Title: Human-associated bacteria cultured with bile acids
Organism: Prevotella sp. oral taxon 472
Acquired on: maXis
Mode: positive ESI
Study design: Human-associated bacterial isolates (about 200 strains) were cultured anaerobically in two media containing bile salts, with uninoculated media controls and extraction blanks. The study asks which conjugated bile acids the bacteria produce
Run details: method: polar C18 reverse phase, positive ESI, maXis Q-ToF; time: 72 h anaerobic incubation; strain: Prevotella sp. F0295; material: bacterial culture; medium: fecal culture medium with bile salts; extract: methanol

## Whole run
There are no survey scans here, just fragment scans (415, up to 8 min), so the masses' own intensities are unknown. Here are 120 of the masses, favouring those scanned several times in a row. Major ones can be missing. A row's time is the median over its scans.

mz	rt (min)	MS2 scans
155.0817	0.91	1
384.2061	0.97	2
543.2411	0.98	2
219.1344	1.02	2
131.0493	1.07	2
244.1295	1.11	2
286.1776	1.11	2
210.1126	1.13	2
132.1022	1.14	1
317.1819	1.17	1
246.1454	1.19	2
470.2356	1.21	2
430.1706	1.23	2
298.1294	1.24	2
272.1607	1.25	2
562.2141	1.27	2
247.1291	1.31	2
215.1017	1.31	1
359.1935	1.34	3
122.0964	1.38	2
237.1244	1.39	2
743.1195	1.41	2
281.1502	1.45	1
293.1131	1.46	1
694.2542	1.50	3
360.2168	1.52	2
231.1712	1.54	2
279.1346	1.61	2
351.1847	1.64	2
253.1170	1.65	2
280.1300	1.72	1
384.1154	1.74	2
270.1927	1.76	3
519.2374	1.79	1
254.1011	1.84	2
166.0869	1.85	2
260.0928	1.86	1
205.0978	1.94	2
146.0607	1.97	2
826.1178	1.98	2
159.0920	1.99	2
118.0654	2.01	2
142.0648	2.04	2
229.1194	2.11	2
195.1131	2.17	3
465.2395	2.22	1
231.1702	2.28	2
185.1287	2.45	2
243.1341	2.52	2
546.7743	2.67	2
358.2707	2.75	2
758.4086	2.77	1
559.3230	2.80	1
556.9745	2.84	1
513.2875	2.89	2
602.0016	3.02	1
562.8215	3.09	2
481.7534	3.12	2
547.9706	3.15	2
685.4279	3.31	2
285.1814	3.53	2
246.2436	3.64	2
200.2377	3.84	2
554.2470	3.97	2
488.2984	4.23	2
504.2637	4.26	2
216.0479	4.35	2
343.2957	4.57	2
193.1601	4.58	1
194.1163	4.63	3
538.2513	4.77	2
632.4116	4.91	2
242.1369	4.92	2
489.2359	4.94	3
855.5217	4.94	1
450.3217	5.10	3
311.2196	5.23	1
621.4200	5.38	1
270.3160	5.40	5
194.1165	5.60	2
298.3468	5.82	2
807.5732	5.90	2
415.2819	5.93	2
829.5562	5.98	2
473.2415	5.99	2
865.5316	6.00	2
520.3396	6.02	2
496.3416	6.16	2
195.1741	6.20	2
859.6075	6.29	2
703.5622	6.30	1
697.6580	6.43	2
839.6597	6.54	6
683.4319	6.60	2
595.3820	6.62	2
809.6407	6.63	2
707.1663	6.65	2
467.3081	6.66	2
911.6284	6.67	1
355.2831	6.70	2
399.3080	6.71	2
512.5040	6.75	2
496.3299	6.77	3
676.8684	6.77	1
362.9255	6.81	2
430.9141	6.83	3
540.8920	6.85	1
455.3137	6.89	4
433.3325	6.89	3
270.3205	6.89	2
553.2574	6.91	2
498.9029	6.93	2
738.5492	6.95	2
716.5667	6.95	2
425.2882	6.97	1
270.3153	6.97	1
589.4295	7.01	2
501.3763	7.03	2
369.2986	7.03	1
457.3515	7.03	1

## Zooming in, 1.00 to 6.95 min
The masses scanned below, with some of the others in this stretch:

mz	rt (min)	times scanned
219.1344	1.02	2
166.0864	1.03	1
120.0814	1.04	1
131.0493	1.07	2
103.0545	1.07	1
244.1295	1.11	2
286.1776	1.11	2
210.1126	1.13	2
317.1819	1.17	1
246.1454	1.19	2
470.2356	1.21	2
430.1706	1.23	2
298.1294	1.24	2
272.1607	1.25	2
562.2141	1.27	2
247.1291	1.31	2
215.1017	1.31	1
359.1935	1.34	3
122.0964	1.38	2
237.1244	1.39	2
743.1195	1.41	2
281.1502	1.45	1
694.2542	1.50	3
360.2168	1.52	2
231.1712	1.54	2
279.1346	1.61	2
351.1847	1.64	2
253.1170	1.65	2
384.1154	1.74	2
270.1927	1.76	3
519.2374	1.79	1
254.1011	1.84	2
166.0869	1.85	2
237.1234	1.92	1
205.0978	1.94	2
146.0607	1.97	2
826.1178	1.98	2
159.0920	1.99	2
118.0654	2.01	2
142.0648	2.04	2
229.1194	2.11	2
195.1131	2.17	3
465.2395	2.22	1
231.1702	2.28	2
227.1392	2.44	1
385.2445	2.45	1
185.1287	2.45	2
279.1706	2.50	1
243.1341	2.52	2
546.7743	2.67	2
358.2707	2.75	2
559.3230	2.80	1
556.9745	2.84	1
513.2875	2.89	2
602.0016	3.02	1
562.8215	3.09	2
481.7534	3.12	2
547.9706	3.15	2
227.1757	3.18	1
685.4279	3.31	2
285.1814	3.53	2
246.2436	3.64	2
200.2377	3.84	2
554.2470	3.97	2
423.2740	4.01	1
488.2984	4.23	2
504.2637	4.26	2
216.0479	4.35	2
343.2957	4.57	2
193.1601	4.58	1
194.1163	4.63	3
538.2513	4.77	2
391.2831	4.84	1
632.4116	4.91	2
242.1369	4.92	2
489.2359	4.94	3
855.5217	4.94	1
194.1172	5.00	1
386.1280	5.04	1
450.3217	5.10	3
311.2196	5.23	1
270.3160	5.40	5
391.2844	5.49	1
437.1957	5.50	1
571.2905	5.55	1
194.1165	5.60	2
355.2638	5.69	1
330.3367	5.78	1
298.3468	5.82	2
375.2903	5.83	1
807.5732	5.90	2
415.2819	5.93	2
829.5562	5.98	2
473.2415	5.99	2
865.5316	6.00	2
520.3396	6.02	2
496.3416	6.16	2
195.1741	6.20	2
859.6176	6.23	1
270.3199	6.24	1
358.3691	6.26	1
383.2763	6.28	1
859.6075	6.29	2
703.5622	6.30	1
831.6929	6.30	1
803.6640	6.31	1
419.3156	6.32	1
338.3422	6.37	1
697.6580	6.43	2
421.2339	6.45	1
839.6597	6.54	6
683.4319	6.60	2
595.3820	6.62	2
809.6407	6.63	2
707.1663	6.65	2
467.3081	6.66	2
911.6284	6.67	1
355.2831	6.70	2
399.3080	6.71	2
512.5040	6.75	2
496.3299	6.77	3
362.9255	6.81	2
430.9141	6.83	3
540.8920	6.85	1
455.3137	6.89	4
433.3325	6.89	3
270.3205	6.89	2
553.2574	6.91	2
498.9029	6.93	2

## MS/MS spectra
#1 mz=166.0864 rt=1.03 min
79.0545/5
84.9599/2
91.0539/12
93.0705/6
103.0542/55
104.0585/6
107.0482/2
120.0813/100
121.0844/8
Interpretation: [M+H]+ of Phenylalanine (C9H11NO2); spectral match. NC(Cc1ccccc1)C(=O)O.
Assigned peaks: 79.0545 C6H7+ (piece *c1ccccc1) | 91.0539 C7H7+ benzyl/tropylium | 93.0705 C7H9+ (piece *Cc1ccccc1) | 103.0542 C8H7+ loss of CH5NO2 | 120.0813 C8H10N+ phenylalanine immonium

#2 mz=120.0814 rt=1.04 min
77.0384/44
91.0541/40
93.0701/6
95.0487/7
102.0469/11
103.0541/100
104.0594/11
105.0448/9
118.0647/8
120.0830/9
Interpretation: Composition C8H10N+; not identified further. Possibly formed in the source.
Assigned peaks: 77.0384 C6H5+ loss of C2H5N | 91.0541 C7H7+ loss of CH3N | 93.0701 C7H9+ loss of HCN | 102.0469 C8H6+• | 103.0541 C8H7+ loss of NH3

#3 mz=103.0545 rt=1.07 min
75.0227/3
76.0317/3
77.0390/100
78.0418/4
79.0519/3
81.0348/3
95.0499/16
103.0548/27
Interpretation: Composition C8H7+; not identified further.
Assigned peaks: 77.0390 C6H5+ loss of C2H2 | 103.0548 precursor

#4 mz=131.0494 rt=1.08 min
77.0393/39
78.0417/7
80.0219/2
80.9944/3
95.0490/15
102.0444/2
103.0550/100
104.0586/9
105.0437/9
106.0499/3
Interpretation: Composition C9H7O+; not identified further.
Assigned peaks: 77.0393 C6H5+ loss of C3H2O | 103.0550 C8H7+ loss of CO

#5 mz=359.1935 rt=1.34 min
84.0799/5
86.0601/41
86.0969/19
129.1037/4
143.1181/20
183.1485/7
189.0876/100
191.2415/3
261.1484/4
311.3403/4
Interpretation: Ion C15H27N4O6+, likely [M+H]+ of C15H26N4O6; structure open.
Candidates for C15H26N4O6 [M+H]+, with the chance of each: CC(C)CC(NC(=O)CN)C(=O)N1CC(O)CC1C(=O)NCC(=O)O (in silico) 0.10 | CCC(C)C(NC(=O)CN)C(=O)N1CC(O)CC1C(=O)NCC(=O)O (in silico) 0.04 | something else 0.86
Assigned peaks: 84.0799 C5H10N+ | 86.0601 C4H8NO+ | 86.0969 C5H12N+ | 143.1181 C7H15N2O+ | 183.1485 C10H19N2O+ | 189.0876 C7H13N2O4+

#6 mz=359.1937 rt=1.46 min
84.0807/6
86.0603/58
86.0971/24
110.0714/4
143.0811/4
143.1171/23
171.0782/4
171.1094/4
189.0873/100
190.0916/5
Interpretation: Ion C15H27N4O6+, likely [M+H]+ of C15H26N4O6; structure open.
Candidates for C15H26N4O6 [M+H]+, with the chance of each: CC(C)CC(NC(=O)CN)C(=O)N1CC(O)CC1C(=O)NCC(=O)O (in silico) 0.10 | CCC(C)C(NC(=O)CN)C(=O)N1CC(O)CC1C(=O)NCC(=O)O (in silico) 0.04 | something else 0.86
Assigned peaks: 84.0807 C5H10N+ | 86.0603 C4H8NO+ | 86.0971 C5H12N+ | 143.1171 C7H15N2O+ | 189.0873 C7H13N2O4+

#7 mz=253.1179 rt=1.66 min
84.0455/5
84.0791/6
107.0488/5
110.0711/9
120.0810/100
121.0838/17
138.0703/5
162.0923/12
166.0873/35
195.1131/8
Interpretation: Ion C12H17N2O4+, likely [M+H]+ of C12H16N2O4; structure open.
Candidates for C12H16N2O4 [M+H]+, with the chance of each: Ser-phe, NC(CO)C(=O)NC(Cc1ccccc1)C(=O)O 0.15 | something else 0.85
Assigned peaks: 107.0488 C7H7O+ | 120.0810 C8H10N+ | 162.0923 C10H12NO+ loss of C2H5NO3 | 166.0873 C9H12NO2+ loss of C3H5NO2 | 195.1131 C10H15N2O2+ loss of C2H2O2

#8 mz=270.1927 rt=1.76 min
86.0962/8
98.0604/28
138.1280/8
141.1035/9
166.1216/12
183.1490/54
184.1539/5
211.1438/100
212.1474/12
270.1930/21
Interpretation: Ion C12H24N5O2+, likely [M+H]+ of C12H23N5O2; structure open.
Candidates for C12H23N5O2 [M+H]+, with the chance of each: cyclo(L-Leu-Arg), CC(C)CC1NC(=O)C(CCCNC(=N)N)NC1=O 0.44 | CCC(C)C1NC(=O)C(CCCNC(=N)N)NC1=O (in silico) 0.07 | something else 0.49
Assigned peaks: 86.0962 C5H12N+ | 98.0604 C5H8NO+ | 138.1280 C9H16N+ | 166.1216 C8H14N4+• | 183.1490 C10H19N2O+ loss of C2H5N3O | 211.1438 C11H19N2O2+ loss of CH5N3 | 270.1930 precursor

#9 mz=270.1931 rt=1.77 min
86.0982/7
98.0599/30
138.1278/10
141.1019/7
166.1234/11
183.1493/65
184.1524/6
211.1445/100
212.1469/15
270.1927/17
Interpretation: Ion C12H24N5O2+, likely [M+H]+ of C12H23N5O2; structure open. Likely class: Carboxylic acids and derivatives.
Candidates for C12H23N5O2 [M+H]+, with the chance of each: cyclo(L-Leu-Arg), CC(C)CC1NC(=O)C(CCCNC(=N)N)NC1=O 0.44 | CCC(C)C1NC(=O)C(CCCNC(=N)N)NC1=O (in silico) 0.07 | something else 0.49
Assigned peaks: 98.0599 C5H8NO+ | 138.1278 C9H16N+ | 141.1019 C7H13N2O+ | 166.1234 C10H16NO+ | 183.1493 C10H19N2O+ loss of C2H5N3O | 211.1445 C11H19N2O2+ loss of CH5N3 | 270.1927 precursor

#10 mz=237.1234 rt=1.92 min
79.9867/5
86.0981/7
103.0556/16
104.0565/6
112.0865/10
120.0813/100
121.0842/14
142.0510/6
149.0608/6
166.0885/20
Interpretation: Ion C12H17N2O3+, likely [M+H]+ of C12H16N2O3; structure open. Likely class: Carboxylic acids and derivatives.
Candidates for C12H16N2O3 [M+H]+, with the chance of each: beta-Ala-Phe, NCCC(=O)NC(Cc1ccccc1)C(=O)O 0.23 | Ala-phe, CC(N)C(=O)NC(Cc1ccccc1)C(=O)O 0.18 | something else 0.59
Assigned peaks: 120.0813 C8H10N+ | 149.0608 C9H9O2+ loss of C3H8N2O

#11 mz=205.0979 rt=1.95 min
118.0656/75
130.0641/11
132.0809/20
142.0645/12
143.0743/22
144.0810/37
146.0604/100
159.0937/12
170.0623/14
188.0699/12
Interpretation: Neutral formula C11H12N2O2 ([M+H]+); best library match Tryptophan, SMILES NC(Cc1c[nH]c2ccccc12)C(=O)O.
Assigned peaks: 118.0656 C8H8N+ (piece *c1c[nH]c2ccccc12) | 132.0809 C9H10N+ (piece *Cc1c[nH]c2ccccc12) | 142.0645 C10H8N+ loss of CH5NO2 | 144.0810 C10H10N+ loss of CH3NO2 | 146.0604 C9H8NO+ loss of C2H5NO | 188.0699 C11H10NO2+ loss of NH3

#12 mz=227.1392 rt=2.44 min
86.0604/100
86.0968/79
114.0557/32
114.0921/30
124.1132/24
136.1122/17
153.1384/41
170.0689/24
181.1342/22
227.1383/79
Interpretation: C11H18N2O3, [M+H]+: cyclo(L-Leu-L-4-Hyp) or an isomer (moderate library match). O=C1NC(CC(C)C)C(=O)N2CC(O)CC12.
Assigned peaks: 86.0604 C4H8NO+ | 86.0968 C5H12N+ | 114.0557 C5H8NO2+ | 114.0921 C6H12NO+ | 136.1122 C9H14N+ loss of C2H5NO3 | 153.1384 C9H17N2+ loss of C2H2O3 | 170.0689 C7H10N2O3+• | 181.1342 C10H17N2O+ loss of CH2O2

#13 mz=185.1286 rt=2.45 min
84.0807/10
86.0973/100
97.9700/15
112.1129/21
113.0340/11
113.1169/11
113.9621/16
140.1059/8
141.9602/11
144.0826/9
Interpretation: Composition C9H17N2O2+; not identified further.
Candidates, with the chance of each: 3-methyl-6-(2-methylpropyl)piperazine-2,5-dione, CC(C)CC1NC(=O)C(C)NC1=O as [M+H]+ 0.07 | Leu-ala, CC(C)CC(N)C(=O)NC(C)C(=O)O as [M+H-H2O]+ 0.04 | Ala-Leu, CC(C)CC(NC(=O)C(C)N)C(=O)O as [M+H-H2O]+ 0.04 | something else 0.85
Assigned peaks: 84.0807 C5H10N+ | 86.0973 C5H12N+ loss of C4H5NO2 | 112.1129 C7H14N+ loss of C2H3NO2 | 113.0340 C4H5N2O2+ loss of C5H12

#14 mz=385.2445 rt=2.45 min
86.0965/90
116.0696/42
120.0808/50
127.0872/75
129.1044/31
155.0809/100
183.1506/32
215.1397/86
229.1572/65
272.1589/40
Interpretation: Ion C18H33N4O5+, likely [M+H]+ of C18H32N4O5; structure open. Likely class: Polypeptides.
Candidates for C18H32N4O5 [M+H]+, with the chance of each: CC(C)CC(N)C(=O)NCC(=O)N1CCCC1C(=O)NC(C(=O)O)C(C)C (in silico) 0.09 | CCC(C)C(N)C(=O)NCC(=O)N1CCCC1C(=O)NC(C(=O)O)C(C)C (in silico) 0.06 | something else 0.85
Assigned peaks: 86.0965 C5H12N+ | 120.0808 C8H10N+ | 127.0872 C6H11N2O+ | 155.0809 C7H11N2O2+ | 215.1397 C10H19N2O3+

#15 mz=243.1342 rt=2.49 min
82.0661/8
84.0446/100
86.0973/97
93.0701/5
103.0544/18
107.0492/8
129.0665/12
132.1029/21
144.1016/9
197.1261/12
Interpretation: Composition C11H19N2O4+; not identified further.
Assigned peaks: 82.0661 C5H8N+ | 84.0446 C4H6NO+ | 86.0973 C5H12N+ | 93.0701 C7H9+ | 103.0544 C8H7+ | 107.0492 C7H7O+ | 129.0665 C5H9N2O2+ | 132.1029 C6H14NO2+ | 144.1016 C7H14NO2+ loss of C4H5NO2

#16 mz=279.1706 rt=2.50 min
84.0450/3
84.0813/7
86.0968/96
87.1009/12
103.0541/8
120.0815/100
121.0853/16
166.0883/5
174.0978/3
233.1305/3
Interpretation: Formula C15H22N2O3, ion [M+H]+. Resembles H-Leu-Phe-OH (C(Cc1ccccc1)(NC(=O)C(N)CC(C)C)C(=O)O) but not peak for peak; possibly an isomer.
Assigned peaks: 84.0813 C5H10N+ | 86.0968 C5H12N+ | 103.0541 C8H7+ | 120.0815 C8H10N+

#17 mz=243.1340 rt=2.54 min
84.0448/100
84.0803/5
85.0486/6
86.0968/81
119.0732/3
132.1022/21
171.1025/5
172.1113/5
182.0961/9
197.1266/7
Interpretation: Composition C11H19N2O4+; not identified further.
Assigned peaks: 84.0448 C4H6NO+ | 84.0803 C5H10N+ | 86.0968 C5H12N+ | 132.1022 C6H14NO2+ | 171.1025 C9H15O3+ loss of C2H4N2O

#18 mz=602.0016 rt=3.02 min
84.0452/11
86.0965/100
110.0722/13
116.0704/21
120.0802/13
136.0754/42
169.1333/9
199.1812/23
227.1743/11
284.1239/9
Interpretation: Small ions: 120.0802 C8H10N+, 116.0704 C5H10NO2+, 86.0965 C5H12N+, 84.0452 C4H6NO+. Often a marker: 86.0965 (leucine or isoleucine immonium); isomers are possible.

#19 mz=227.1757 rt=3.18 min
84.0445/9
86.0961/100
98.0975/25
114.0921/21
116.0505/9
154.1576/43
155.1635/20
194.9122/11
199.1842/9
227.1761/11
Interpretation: Composition C12H23N2O2+; not identified further. Likely class: Carboxylic acids and derivatives.
Candidates, with the chance of each: Leucylleucine, CC(C)CC(N)C(=O)NC(CC(C)C)C(=O)O as [M+H-H2O]+ 0.28 | Cyclo(L-leucyl-leucyl), CC(C)CC1NC(=O)C(CC(C)C)NC1=O as [M+H]+ 0.15 | Cyclo-(Leu-Ile), CCC(C)C1N=C(O)C(CC(C)C)N=C1O as [M+H]+ 0.05 | something else 0.52
Assigned peaks: 84.0445 C4H6NO+ | 86.0961 C5H12N+ | 114.0921 C6H12NO+ | 116.0505 C8H6N+ | 227.1761 precursor

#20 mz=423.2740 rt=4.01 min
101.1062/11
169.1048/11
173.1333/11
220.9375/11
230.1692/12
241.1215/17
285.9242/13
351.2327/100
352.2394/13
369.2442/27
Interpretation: Composition C24H39O6+; not identified further.
Assigned peaks: 173.1333 C13H17+ | 351.2327 C24H31O2+ | 352.2394 C24H32O2+• | 369.2442 C24H33O3+ loss of 3 H2O

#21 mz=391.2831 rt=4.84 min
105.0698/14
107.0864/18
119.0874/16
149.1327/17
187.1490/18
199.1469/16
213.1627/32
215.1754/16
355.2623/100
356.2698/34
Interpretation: Ion C24H39O4+, likely [M+H-H2O]+ of C24H40O5; structure open.
Candidates, with the chance of each: 3alpha,12alpha-Dihydroxy-5beta-chol-8-en-24-oic Acid, CC(CCC(=O)O)C1CCC2C3=C(CC(O)C21C)C1(C)CCC(O)CC1CC3 as [M+H]+ 0.16 | cholic acid, CC(CCC(=O)O)C1CCC2C3C(O)CC4CC(O)CCC4(C)C3CC(O)C12C as [M+H-H2O]+ 0.10 | avicholic acid, CC(CCC(=O)O)C1C(O)CC2C3C(O)CC4CC(O)CCC4(C)C3CCC21C as [M+H-H2O]+ 0.03 | something else 0.71
Assigned peaks: 105.0698 C8H9+ | 107.0864 C8H11+ | 149.1327 C11H17+ | 187.1490 C14H19+ | 355.2623 C24H35O2+ loss of 2 H2O | 356.2698 C24H36O2+•

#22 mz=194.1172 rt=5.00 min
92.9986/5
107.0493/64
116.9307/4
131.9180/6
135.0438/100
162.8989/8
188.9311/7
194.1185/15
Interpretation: Composition C11H16NO2+; not identified further.
Assigned peaks: 107.0493 C7H7O+ loss of C4H9NO | 135.0438 C8H7O2+ loss of C3H9N | 194.1185 precursor

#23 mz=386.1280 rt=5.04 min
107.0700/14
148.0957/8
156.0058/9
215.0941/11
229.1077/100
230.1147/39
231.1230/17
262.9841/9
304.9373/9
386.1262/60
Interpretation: Tentative composition C18H20N5O3S+.
Candidates for C18H19N5O3S [M+H]+, with the chance of each: COc1ccc(C)c(Nc2nccnc2NS(=O)(=O)c2cccc(N)c2)c1 0.17 | Cc1cc(C(=O)CSc2nnnn2C)c(C)n1-c1ccc2c(c1)OCCO2 0.04 | something else 0.79
Assigned peaks: 107.0700 C4H11O3+ | 215.0941 C13H13NO2+• | 229.1077 C12H13N4O+ | 386.1262 precursor

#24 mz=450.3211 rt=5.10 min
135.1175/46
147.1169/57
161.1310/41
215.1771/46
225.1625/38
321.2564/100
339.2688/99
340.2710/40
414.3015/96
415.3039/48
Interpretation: [M+H]+ of C26H43NO5: glycodeoxycholic acid, CC(CCC(=O)NCC(=O)O)C1CCC2C3CCC4CC(O)CCC4(C)C3CC(O)C12C, or an isomer much like it. Likely class: Steroids and steroid derivatives.
Candidates for C26H43NO5 [M+H]+, with the chance of each: glycodeoxycholic acid, CC(CCC(=O)NCC(=O)O)C1CCC2C3CCC4CC(O)CCC4(C)C3CC(O)C12C 0.44 | something else 0.56
Assigned peaks: 135.1175 C10H15+ | 147.1169 C11H15+ | 321.2564 C24H33+ | 339.2688 C24H35O+ | 414.3015 C26H40NO3+ loss of 2 H2O

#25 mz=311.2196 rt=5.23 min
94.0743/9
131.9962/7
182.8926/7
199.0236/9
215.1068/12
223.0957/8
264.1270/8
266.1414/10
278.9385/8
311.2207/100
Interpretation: Tentative composition C16H32NaO4+. Another ion of the same compound would help confirm this.

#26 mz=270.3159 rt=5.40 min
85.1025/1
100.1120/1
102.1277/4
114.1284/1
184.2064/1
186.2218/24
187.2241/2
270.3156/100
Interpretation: Composition C18H40N+; not identified further.
Assigned peaks: 102.1277 C6H16N+ | 184.2064 C12H26N+ loss of C6H14 | 186.2218 C12H28N+ loss of C6H12 | 270.3156 precursor

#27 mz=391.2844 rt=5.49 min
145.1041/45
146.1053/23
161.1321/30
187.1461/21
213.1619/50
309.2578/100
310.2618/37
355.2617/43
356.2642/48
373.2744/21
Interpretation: Composition C24H39O4+; not identified further. Some main peaks are unassigned, so the spectrum may be mixed.

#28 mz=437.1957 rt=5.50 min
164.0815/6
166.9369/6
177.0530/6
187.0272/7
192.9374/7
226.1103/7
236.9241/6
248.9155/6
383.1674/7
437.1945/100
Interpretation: Tentative composition C24H30NaO6+. This scan alone may not settle the call.

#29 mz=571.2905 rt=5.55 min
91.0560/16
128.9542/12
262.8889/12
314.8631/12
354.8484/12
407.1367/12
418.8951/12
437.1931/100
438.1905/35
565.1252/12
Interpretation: Tentative composition C32H43O9+. This scan alone may not settle the call.

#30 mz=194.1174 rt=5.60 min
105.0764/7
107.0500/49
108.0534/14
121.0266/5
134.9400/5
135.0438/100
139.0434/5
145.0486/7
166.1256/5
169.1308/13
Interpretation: Composition C11H16NO2+; not identified further. This scan alone may not settle the call.
Candidates for C11H16NO2 [M]+, with the chance of each: (4-carboxyphenyl)methyl-trimethylazanium, C[N+](C)(C)Cc1ccc(C(=O)O)cc1 0.24 | something else 0.76
Assigned peaks: 107.0500 C7H7O+ loss of C4H9NO | 135.0438 C8H7O2+ loss of C3H9N

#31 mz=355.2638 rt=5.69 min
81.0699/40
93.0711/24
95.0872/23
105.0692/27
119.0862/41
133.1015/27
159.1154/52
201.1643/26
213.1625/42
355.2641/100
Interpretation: Composition C24H35O2+; not identified further.

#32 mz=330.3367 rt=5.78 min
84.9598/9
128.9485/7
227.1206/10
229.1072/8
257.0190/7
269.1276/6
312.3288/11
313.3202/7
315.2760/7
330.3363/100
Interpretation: Tentative composition C20H44NO2+.

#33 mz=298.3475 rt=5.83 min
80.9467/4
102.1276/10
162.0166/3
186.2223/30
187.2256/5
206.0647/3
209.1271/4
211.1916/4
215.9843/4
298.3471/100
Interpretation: Composition C20H44N+; not identified further.
Assigned peaks: 102.1276 C6H16N+ | 186.2223 C12H28N+ | 298.3471 precursor

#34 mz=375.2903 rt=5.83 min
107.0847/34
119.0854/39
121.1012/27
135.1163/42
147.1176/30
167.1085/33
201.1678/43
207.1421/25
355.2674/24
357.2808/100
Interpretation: Composition C24H39O3+; not identified further.

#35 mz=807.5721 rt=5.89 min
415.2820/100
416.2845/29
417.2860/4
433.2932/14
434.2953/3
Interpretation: Composition C48H80NaO8+; not identified further. Likely class: Steroids and steroid derivatives.
Assigned peaks: 415.2820 C24H40NaO4+

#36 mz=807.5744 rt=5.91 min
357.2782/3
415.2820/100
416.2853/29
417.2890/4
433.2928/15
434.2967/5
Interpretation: Composition C48H80NaO8+; not identified further. Likely class: Steroids and steroid derivatives.
Assigned peaks: 415.2820 C24H40NaO4+ | 433.2928 C24H42NaO5+

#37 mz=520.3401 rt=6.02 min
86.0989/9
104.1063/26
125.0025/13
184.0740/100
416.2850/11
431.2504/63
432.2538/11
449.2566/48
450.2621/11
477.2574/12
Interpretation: LPC 18:2, C26H50NO7P, [M+H]+; lysophosphatidylcholine by its class-specific fragments.
Assigned peaks: 104.1063 C5H14NO+ | 184.0740 C5H15NO4P+

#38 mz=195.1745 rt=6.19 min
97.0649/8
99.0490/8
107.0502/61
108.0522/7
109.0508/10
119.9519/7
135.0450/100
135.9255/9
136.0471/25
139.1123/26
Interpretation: Composition C13H23O+; not identified further. This scan alone may not settle the call. Some main peaks are unassigned, so the spectrum may be mixed.

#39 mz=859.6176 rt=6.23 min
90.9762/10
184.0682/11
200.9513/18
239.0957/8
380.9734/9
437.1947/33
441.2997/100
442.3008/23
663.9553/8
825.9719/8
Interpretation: Tentative composition C46H88N2O10P+.

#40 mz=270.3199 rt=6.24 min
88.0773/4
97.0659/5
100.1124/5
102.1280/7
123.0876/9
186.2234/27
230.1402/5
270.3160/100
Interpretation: Unknown.

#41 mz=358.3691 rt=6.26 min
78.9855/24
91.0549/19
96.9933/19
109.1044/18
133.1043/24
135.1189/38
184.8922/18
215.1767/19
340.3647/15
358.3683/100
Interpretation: Tentative composition C22H48NO2+. This scan alone may not settle the call. Some main peaks are unassigned, so the spectrum may be mixed.

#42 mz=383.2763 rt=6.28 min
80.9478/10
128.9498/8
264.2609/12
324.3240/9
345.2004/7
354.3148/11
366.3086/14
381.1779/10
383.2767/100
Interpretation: Tentative composition C20H40NaO5+. Another ion of the same compound would help confirm this.

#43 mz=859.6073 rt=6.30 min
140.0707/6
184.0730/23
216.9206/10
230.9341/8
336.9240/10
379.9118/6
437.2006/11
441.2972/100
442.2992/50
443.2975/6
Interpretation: Tentatively Diisononyl phthalate, CC(C)CCCCCCOC(=O)c1ccccc1C(=O)OCCCCCCC(C)C or a related isomer (C26H42O4, [2M+Na]+). Another ion of the same compound would help confirm this.
Assigned peaks: 441.2972 C26H42NaO4+ | 443.2975 C22H44NaO7+

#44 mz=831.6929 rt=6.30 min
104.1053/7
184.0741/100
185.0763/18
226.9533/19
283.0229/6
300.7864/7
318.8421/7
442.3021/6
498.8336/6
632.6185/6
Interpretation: Tentative composition C47H96N2O7P+.
Assigned peaks: 184.0741 C5H15NO4P+

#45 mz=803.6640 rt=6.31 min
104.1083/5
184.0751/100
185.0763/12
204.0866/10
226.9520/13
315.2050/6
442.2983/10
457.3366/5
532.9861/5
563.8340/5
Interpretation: Tentative composition C45H92N2O7P+.
Assigned peaks: 184.0751 C12H10NO+ | 315.2050 C12H32N2O5P+

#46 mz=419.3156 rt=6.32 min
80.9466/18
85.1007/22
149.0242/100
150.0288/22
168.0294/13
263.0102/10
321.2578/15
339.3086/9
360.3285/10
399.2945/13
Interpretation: Comes out with scan 43, and together they fit one molecule, C26H42O4, as [2M+Na]+ there and [M+H]+ here. Tentatively Diisononyl phthalate, CC(C)CCCCCCOC(=O)c1ccccc1C(=O)OCCCCCCC(C)C or a related isomer (C26H42O4, [M+H]+).
Candidates for C26H42O4 [M+H]+, with the chance of each: Diisononyl phthalate, CC(C)CCCCCCOC(=O)c1ccccc1C(=O)OCCCCCCC(C)C 0.06 | Octyl decyl phthalate, CCCCCCCCCCOC(=O)c1ccccc1C(=O)OCCCCCCCC 0.05 | bis(2-ethylheptyl) benzene-1,2-dicarboxylate, CCCCCC(CC)COC(=O)c1ccccc1C(=O)OCC(CC)CCCCC 0.04 | Dinonyl phthalate, CCCCCCCCCOC(=O)c1ccccc1C(=O)OCCCCCCCCC 0.03 | 2-O-butan-2-yl 1-O-tetradecyl benzene-1,2-dicarboxylate, CCCCCCCCCCCCCCOC(=O)c1ccccc1C(=O)OC(C)CC 0.03 | something else 0.79
Assigned peaks: 85.1007 C6H13+ | 149.0242 C8H5O3+ | 321.2578 C24H33+

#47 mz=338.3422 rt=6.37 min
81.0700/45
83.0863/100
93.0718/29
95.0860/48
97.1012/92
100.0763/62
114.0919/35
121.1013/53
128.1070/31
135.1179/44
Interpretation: Ion C22H44NO+, likely [M+H]+ of C22H43NO; structure open.
Assigned peaks: 81.0700 C6H9+ | 83.0863 C6H11+ | 95.0860 C7H11+ | 97.1012 C7H13+ | 100.0763 C5H10NO+ | 114.0919 C6H12NO+ | 121.1013 C9H13+ | 128.1070 C7H14NO+ | 135.1179 C10H15+

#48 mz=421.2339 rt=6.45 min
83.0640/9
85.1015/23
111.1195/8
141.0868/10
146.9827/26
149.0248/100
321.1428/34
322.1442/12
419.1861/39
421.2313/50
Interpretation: Composition C18H39NaO7P+; not identified further. This scan alone may not settle the call. Some main peaks are unassigned, so the spectrum may be mixed.

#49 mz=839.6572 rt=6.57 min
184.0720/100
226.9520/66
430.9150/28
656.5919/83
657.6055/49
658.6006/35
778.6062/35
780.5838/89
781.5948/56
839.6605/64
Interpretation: Tentative composition C46H93N2NaO7P+.

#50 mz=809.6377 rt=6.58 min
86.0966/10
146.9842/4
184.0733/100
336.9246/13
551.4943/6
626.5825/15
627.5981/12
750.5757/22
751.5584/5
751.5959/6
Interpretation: A weak lead: PS O-37:0, C43H86NO9P, [M+NH4]+.
Assigned peaks: 86.0966 C5H12N+ | 146.9842 C4H4O4P+ | 184.0733 C5H15NO4P+ | 551.4943 C30H68N2O4P+ | 751.5584 C39H80N2O9P+ loss of C4H10 | 751.5959 C40H84N2O8P+ loss of C3H6O

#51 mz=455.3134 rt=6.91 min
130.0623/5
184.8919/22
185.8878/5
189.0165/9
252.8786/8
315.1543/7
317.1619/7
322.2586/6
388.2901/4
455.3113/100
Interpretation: Tentative composition C27H44NaO4+. This spectrum alone may not be enough to confirm it.

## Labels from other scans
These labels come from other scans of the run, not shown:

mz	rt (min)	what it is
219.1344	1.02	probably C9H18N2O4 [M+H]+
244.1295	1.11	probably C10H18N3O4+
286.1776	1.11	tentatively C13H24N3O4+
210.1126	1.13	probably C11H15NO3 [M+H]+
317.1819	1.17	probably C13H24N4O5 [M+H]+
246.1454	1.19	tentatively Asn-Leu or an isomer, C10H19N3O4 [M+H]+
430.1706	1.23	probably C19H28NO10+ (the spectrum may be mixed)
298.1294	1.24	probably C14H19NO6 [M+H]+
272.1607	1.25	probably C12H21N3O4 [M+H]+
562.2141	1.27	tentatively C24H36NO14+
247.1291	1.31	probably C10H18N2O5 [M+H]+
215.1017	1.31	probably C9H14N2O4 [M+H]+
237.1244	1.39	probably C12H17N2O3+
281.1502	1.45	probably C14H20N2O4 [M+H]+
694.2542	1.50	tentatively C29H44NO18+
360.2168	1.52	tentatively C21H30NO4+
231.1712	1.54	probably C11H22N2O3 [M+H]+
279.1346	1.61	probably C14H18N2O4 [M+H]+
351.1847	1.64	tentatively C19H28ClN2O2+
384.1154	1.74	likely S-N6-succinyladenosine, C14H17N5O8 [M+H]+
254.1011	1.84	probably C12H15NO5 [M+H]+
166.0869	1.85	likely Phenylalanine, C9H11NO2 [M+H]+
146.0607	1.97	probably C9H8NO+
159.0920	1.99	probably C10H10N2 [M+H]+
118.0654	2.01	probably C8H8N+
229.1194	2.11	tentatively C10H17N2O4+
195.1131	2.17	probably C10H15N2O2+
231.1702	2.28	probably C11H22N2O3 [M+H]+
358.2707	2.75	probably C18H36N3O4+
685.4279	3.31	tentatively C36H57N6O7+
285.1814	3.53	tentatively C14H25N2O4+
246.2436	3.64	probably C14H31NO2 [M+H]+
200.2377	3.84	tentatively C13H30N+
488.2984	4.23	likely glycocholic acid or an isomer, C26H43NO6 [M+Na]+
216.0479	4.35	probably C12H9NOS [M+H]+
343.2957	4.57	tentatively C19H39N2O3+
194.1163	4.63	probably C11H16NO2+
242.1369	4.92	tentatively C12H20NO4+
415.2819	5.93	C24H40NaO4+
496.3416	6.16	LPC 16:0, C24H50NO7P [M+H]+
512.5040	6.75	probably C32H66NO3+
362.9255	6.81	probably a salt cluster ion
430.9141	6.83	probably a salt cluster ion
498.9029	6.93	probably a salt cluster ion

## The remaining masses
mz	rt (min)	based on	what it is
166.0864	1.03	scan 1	putatively Phenylalanine, C9H11NO2 [M+H]+
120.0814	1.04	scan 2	C8H10N+
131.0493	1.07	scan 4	C9H7O+
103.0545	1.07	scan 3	C8H7+
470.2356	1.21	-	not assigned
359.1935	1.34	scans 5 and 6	probably C15H26N4O6 [M+H]+
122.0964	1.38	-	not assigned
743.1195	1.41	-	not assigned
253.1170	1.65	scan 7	probably C12H16N2O4 [M+H]+
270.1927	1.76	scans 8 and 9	probably C12H23N5O2 [M+H]+
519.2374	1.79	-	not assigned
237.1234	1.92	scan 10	probably C12H16N2O3 [M+H]+
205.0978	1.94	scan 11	putatively Tryptophan, C11H12N2O2 [M+H]+
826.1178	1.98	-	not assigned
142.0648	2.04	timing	probably [M+H-NH3]+ of the molecule that gives 159.0920 (C10H10N2)
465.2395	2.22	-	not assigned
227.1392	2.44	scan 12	tentatively cyclo(L-Leu-L-4-Hyp) or an isomer, C11H18N2O3 [M+H]+
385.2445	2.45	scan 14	probably C18H32N4O5 [M+H]+
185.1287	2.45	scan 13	C9H17N2O2+
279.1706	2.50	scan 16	tentatively H-Leu-Phe-OH or an isomer, C15H22N2O3 [M+H]+
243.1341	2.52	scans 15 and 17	C11H19N2O4+
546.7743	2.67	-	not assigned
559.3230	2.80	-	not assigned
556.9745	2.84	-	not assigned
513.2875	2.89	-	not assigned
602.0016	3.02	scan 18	not assigned
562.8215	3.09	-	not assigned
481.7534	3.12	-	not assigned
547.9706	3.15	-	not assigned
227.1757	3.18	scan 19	C12H23N2O2+
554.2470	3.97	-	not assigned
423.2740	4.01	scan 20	C24H39O6+
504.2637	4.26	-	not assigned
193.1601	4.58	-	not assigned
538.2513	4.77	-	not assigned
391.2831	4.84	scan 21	probably C24H40O5 [M+H-H2O]+
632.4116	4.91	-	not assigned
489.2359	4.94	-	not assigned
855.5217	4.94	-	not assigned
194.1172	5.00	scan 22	C11H16NO2+
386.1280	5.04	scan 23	tentatively C18H20N5O3S+
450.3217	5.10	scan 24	glycodeoxycholic acid or an isomer, C26H43NO5 [M+H]+
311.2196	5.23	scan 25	tentatively C16H32NaO4+
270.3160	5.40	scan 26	C18H40N+
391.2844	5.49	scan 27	probably C24H39O4+ (the spectrum may be mixed)
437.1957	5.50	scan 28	tentatively C24H30NaO6+
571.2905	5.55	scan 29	tentatively C32H43O9+
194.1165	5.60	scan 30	probably C11H16NO2+
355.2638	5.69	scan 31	probably C24H35O2+
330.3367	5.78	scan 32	tentatively C20H44NO2+
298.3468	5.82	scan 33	C20H44N+
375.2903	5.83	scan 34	probably C24H39O3+
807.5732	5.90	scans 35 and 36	C48H80NaO8+
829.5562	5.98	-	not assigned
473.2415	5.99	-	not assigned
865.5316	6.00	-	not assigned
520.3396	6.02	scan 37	LPC 18:2, C26H50NO7P [M+H]+
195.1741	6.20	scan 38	probably C13H23O+ (the spectrum may be mixed)
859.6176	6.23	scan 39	tentatively C46H88N2O10P+
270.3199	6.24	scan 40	not assigned
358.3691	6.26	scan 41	tentatively C22H48NO2+ (the spectrum may be mixed)
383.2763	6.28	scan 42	tentatively C20H40NaO5+
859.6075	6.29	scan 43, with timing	probably [2M+Na]+ of the molecule that gives 419.3156 (tentatively Diisononyl phthalate or an isomer), usually a lab contaminant
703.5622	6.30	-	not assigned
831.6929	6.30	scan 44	tentatively C47H96N2O7P+
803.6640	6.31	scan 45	tentatively C45H92N2O7P+
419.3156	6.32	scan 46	tentatively Diisononyl phthalate or an isomer, C26H42O4 [M+H]+, usually a lab contaminant
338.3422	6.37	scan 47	probably C22H43NO [M+H]+
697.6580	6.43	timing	probably [2M+Na]+ of the molecule that gives 338.3422 (C22H43NO)
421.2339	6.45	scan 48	probably C18H39NaO7P+ (the spectrum may be mixed)
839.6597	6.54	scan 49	tentatively C46H93N2NaO7P+
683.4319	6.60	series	likely an ethoxylated polymer, in a series 44.026 Da apart in neutral mass
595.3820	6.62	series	likely an ethoxylated polymer, in a series 44.026 Da apart in neutral mass
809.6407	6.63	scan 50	tentatively PS O-37:0, C43H86NO9P [M+NH4]+
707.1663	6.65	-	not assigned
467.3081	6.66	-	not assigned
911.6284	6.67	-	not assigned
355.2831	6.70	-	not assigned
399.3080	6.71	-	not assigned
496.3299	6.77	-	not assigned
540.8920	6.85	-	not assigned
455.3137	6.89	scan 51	tentatively C27H44NaO4+
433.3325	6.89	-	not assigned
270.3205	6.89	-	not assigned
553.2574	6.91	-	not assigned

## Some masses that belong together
- At 1.99 min, 2 masses probably come from one molecule, C10H10N2: 159.0920 [M+H]+ and 142.0648 [M+H-NH3]+.
- At 6.32 min, 2 masses probably come from one molecule, tentatively Diisononyl phthalate or an isomer (C26H42O4), usually a lab contaminant: 419.3156 [M+H]+ and 859.6075 [2M+Na]+.
- At 6.37 min, 2 masses probably come from one molecule, C22H43NO: 338.3422 [M+H]+ and 697.6580 [2M+Na]+.